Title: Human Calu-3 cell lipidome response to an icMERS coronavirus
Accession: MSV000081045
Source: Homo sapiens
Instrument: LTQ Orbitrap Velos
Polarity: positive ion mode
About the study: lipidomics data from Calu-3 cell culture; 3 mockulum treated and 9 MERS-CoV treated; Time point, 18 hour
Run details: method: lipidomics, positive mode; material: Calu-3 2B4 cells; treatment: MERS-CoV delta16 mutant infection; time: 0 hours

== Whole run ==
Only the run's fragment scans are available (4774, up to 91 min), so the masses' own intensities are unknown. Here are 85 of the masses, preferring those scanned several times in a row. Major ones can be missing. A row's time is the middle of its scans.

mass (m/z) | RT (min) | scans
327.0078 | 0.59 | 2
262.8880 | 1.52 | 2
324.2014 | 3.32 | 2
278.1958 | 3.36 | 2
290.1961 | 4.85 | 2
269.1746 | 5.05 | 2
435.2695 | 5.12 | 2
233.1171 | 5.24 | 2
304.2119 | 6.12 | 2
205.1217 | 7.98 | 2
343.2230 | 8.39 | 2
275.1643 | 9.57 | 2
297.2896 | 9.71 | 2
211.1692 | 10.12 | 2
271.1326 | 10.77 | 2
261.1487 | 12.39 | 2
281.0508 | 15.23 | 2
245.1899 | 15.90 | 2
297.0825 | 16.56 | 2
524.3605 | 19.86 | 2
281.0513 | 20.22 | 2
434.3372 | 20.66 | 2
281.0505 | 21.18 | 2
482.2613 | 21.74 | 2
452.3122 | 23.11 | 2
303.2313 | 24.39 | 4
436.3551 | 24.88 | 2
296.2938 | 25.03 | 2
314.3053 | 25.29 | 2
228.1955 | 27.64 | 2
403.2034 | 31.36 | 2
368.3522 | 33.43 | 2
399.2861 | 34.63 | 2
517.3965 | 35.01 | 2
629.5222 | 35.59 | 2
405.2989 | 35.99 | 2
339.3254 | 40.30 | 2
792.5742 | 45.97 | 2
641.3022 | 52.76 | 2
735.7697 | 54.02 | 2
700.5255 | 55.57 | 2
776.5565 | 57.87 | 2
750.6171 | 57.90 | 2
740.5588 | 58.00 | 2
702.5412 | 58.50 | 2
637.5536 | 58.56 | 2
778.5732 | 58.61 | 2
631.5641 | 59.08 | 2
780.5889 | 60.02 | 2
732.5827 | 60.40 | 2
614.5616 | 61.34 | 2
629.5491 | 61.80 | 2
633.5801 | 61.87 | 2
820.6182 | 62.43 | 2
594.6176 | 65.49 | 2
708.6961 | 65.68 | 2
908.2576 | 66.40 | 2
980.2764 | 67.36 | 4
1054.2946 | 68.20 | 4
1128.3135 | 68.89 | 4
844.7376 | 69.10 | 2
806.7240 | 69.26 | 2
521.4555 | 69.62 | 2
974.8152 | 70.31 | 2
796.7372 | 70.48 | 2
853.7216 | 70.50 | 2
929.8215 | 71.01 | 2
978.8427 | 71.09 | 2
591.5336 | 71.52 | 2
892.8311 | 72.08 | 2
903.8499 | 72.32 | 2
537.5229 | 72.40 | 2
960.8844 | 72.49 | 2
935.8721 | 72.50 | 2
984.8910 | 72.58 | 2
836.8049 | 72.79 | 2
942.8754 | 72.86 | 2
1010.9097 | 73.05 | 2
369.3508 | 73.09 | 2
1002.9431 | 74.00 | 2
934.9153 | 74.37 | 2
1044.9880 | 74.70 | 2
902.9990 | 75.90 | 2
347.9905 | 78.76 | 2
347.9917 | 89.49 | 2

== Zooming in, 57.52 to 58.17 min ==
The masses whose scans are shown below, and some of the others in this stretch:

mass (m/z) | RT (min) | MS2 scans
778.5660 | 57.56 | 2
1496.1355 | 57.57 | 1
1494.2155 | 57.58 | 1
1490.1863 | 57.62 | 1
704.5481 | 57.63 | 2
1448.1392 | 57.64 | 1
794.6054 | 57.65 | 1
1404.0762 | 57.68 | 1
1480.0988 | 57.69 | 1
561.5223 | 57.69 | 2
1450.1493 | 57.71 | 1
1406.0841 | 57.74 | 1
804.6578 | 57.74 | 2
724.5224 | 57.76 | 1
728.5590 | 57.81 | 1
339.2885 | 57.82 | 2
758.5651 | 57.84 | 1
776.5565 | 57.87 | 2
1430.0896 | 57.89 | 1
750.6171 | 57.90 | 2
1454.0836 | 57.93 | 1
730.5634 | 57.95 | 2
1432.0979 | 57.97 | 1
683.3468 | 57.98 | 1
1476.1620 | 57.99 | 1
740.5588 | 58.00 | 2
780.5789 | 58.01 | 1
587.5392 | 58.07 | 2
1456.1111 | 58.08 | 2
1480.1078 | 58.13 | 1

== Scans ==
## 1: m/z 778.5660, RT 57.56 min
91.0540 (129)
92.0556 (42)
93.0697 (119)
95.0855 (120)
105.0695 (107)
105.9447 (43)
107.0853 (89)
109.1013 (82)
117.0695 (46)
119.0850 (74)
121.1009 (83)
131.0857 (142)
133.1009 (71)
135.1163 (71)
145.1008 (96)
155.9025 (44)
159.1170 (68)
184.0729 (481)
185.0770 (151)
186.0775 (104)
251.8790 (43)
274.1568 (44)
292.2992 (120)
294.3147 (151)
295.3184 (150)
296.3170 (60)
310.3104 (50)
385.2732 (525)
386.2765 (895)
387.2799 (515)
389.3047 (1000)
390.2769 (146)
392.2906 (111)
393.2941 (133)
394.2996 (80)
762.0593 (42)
By mass alone: 159.1170 C12H15+, 145.1008 C11H13+, 135.1163 C10H15+, 133.1009 C10H13+, 131.0857 C10H11+, 121.1009 C9H13+, 119.0850 C9H11+, 109.1013 C8H13+, 107.0853 C8H11+, 105.0695 C8H9+, 95.0855 C7H11+, 93.0697 C7H9+, 91.0540 C7H7+.

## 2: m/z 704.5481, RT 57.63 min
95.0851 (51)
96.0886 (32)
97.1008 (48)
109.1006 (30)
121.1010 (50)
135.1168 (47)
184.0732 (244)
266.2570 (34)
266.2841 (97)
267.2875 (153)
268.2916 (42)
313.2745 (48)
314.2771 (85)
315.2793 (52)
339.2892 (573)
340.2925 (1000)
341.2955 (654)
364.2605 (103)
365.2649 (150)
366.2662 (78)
Best ion formula, uncertain: C39H77NO7P+. The selected precursor is its M+2 isotope peak.

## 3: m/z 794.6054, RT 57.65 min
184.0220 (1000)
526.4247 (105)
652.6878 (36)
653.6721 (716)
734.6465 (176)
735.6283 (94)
Best ion formula, uncertain: C46H85NO7P+. This scan alone may not settle the call. Some main peaks are unassigned, so the spectrum may be mixed.

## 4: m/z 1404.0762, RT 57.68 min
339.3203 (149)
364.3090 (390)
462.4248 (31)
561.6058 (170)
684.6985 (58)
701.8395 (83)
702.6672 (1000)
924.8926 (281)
Best ion formula, uncertain: C78H153N2O14P2+. Another ion of the same compound would help confirm this. Some main peaks are unassigned, so the spectrum may be mixed.

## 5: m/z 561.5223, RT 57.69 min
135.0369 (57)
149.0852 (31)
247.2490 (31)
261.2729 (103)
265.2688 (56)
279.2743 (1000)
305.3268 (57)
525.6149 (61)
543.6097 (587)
Best ion formula, uncertain: C37H69O3+. This scan alone may not settle the call. Some main peaks are unassigned, so the spectrum may be mixed.

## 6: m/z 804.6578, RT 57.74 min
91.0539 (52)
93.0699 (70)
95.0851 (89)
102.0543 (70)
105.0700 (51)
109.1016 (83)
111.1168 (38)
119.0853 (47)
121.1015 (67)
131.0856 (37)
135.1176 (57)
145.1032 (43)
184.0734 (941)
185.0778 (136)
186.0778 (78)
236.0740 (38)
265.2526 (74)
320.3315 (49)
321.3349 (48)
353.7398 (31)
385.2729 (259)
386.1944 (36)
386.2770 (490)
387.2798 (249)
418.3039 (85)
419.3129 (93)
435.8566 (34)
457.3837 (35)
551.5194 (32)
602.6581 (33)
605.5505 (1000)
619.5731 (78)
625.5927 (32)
By mass alone: 121.1015 C9H13+, 109.1016 C8H13+, 105.0700 C8H9+, 102.0543 C4H8NO2+, 95.0851 C7H11+, 93.0699 C7H9+, 91.0539 C7H7+.

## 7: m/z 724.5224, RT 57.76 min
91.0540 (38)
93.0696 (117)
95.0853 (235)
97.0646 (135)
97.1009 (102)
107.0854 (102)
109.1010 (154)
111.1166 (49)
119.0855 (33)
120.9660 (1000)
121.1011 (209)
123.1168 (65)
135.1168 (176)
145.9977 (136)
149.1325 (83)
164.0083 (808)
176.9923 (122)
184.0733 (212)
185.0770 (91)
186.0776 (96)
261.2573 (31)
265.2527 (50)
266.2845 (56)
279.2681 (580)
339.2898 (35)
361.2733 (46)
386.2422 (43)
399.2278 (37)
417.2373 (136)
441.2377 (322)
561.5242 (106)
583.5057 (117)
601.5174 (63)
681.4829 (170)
The ion is C39H76NNaO7P+.
Peaks: 93.0696 C7H9+ | 95.0853 C7H11+ | 97.0646 C6H9O+ | 97.1009 C7H13+ | 107.0854 C8H11+ | 109.1010 C8H13+ | 111.1166 C8H15+ | 121.1011 C9H13+ | 123.1168 C9H15+ | 135.1168 C10H15+ | 145.9977 C2H6NNaO3P+ | 149.1325 C11H17+ | 164.0083 C2H8NNaO4P+ | 176.9923 C3H7NaO5P+ | 265.2527 C18H33O+ | 266.2845 C18H36N+ | 279.2681 C19H35O+ | 361.2733 C23H37O3+ | 386.2422 C18H38NNaO4P+ | 417.2373 C19H39NaO6P+ | 441.2377 C21H39NaO6P+ | 561.5242 C37H69O3+ | 583.5057 C37H68NaO3+ | 601.5174 C37H70NaO4+ | 681.4829 C37H71NaO7P+ (C2H5N lost)

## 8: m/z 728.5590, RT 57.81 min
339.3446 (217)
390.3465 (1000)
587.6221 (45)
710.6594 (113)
Best ion formula, uncertain: C41H79NO7P+. This scan alone may not settle the call.

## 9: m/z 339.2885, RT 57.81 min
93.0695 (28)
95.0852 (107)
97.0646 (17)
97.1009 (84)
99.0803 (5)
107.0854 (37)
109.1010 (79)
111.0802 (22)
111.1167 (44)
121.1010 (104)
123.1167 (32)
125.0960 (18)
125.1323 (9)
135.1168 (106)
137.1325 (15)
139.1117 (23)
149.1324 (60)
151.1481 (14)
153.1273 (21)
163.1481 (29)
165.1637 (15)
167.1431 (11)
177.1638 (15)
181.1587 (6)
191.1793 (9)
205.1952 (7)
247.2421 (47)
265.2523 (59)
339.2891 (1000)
Ion C21H39O3+, likely [M+H-H2O]+ of C21H40O4; structure open.
Peaks: 93.0695 C7H9+ | 95.0852 C7H11+ | 97.0646 C6H9O+ | 97.1009 C7H13+ | 99.0803 C6H11O+ | 107.0854 C8H11+ | 109.1010 C8H13+ | 111.0802 C7H11O+ | 111.1167 C8H15+ | 121.1010 C9H13+ | 123.1167 C9H15+ | 125.0960 C8H13O+ | 125.1323 C9H17+ | 135.1168 C10H15+ | 137.1325 C10H17+ | 139.1117 C9H15O+ | 149.1324 C11H17+ | 151.1481 C11H19+ | 153.1273 C10H17O+ | 163.1481 C12H19+ | 165.1637 C12H21+ | 167.1431 C11H19O+ | 177.1638 C13H21+ | 181.1587 C12H21O+ | 191.1793 C14H23+ | 205.1952 C15H25+ | 247.2421 C18H31+ (C3H8O3 lost) | 265.2523 C18H33O+ (C3H6O2 lost) | 339.2891 C21H39O3+ (precursor)

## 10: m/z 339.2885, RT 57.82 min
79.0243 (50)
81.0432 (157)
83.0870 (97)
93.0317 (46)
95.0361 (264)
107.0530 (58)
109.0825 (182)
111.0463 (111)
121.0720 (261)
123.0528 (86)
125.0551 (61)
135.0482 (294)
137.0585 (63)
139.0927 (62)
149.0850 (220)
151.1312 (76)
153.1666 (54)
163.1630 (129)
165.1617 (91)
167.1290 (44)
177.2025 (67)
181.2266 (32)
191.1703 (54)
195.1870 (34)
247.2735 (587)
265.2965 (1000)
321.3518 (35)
The ion is C21H39O3+. This scan alone may not settle the call. Some main peaks are unassigned, so the spectrum may be mixed.

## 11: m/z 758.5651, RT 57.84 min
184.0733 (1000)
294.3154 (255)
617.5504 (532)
Formula only (level 4): ion C42H81NO8P+; adduct uncertain.
Peaks: 184.0733 C5H15NO4P+ | 294.3154 C20H40N+ | 617.5504 C40H73O4+

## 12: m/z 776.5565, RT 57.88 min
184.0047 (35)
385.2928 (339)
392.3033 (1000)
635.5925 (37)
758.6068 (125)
The ion is C45H79NO7P+. Likely class: Glycerophospholipids. This scan alone may not settle the call.

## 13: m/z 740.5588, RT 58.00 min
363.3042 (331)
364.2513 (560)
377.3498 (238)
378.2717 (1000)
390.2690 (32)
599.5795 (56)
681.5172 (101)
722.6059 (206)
Best ion formula, uncertain: C42H79NO7P+. This scan alone may not settle the call.

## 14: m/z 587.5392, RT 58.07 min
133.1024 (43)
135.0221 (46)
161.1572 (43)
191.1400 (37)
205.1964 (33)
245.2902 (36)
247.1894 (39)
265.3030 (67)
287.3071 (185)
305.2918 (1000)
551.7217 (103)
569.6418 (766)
Best ion formula, uncertain: C39H71O3+. This scan alone may not settle the call. Some main peaks are unassigned, so the spectrum may be mixed.

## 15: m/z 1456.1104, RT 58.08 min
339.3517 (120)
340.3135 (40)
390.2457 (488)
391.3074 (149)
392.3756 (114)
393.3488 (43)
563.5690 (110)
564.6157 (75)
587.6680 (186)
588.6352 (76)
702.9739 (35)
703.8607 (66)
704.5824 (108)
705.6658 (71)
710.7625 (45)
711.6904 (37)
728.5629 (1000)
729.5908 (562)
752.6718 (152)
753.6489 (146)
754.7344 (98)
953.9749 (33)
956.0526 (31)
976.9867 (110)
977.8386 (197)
Best ion formula, uncertain: C82H157N2O14P2+. Another ion of the same compound would help confirm this. Some main peaks are unassigned, so the spectrum may be mixed.

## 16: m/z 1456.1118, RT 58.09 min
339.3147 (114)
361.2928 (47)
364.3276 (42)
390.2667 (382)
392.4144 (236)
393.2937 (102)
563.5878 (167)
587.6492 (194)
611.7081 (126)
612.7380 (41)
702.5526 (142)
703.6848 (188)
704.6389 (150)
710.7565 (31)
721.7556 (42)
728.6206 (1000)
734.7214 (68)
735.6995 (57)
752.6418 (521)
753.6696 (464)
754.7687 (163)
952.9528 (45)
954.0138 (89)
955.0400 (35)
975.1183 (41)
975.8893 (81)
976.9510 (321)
Best ion formula, uncertain: C82H157N2O14P2+. Another ion of the same compound would help confirm this. Some main peaks are unassigned, so the spectrum may be mixed.

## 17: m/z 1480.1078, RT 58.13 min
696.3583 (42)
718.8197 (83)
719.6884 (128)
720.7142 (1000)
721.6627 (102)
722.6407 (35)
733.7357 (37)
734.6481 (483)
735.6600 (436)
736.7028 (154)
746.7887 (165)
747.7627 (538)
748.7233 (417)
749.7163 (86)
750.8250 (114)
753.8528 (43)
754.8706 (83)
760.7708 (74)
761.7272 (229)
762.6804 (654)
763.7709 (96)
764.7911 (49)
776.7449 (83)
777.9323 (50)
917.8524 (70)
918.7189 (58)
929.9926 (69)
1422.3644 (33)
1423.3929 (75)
Best ion formula, uncertain: C84H157N2O14P2+. Another ion of the same compound would help confirm this. Some main peaks are unassigned, so the spectrum may be mixed.

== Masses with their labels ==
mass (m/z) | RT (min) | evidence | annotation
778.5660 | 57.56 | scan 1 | not assigned
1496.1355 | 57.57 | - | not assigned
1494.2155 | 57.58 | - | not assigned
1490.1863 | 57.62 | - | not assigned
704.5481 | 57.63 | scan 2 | perhaps an isotope peak of C39H77NO7P+
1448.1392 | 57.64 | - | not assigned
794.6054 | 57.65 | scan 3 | tentatively C46H85NO7P+ (the spectrum may be mixed)
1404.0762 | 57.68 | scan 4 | tentatively C78H153N2O14P2+ (the spectrum may be mixed)
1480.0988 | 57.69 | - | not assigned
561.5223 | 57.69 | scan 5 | tentatively C37H69O3+ (the spectrum may be mixed)
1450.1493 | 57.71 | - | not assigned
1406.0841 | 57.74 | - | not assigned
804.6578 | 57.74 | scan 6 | not assigned
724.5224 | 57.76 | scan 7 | C39H76NNaO7P+
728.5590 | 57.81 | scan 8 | tentatively C41H79NO7P+
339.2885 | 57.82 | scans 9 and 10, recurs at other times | probably C21H40O4 [M+H-H2O]+ (perhaps background, or a peak's tail)
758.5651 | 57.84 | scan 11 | C42H81NO8P+
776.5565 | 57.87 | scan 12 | probably C45H79NO7P+
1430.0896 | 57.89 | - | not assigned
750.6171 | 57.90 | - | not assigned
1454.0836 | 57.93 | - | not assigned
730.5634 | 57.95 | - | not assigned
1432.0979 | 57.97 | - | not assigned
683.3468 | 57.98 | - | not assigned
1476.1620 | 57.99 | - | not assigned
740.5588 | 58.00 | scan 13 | tentatively C42H79NO7P+
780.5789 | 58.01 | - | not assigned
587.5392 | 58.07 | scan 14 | tentatively C39H71O3+ (the spectrum may be mixed)
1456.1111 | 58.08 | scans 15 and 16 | tentatively C82H157N2O14P2+ (the spectrum may be mixed)
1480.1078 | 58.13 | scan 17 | tentatively C84H157N2O14P2+ (the spectrum may be mixed)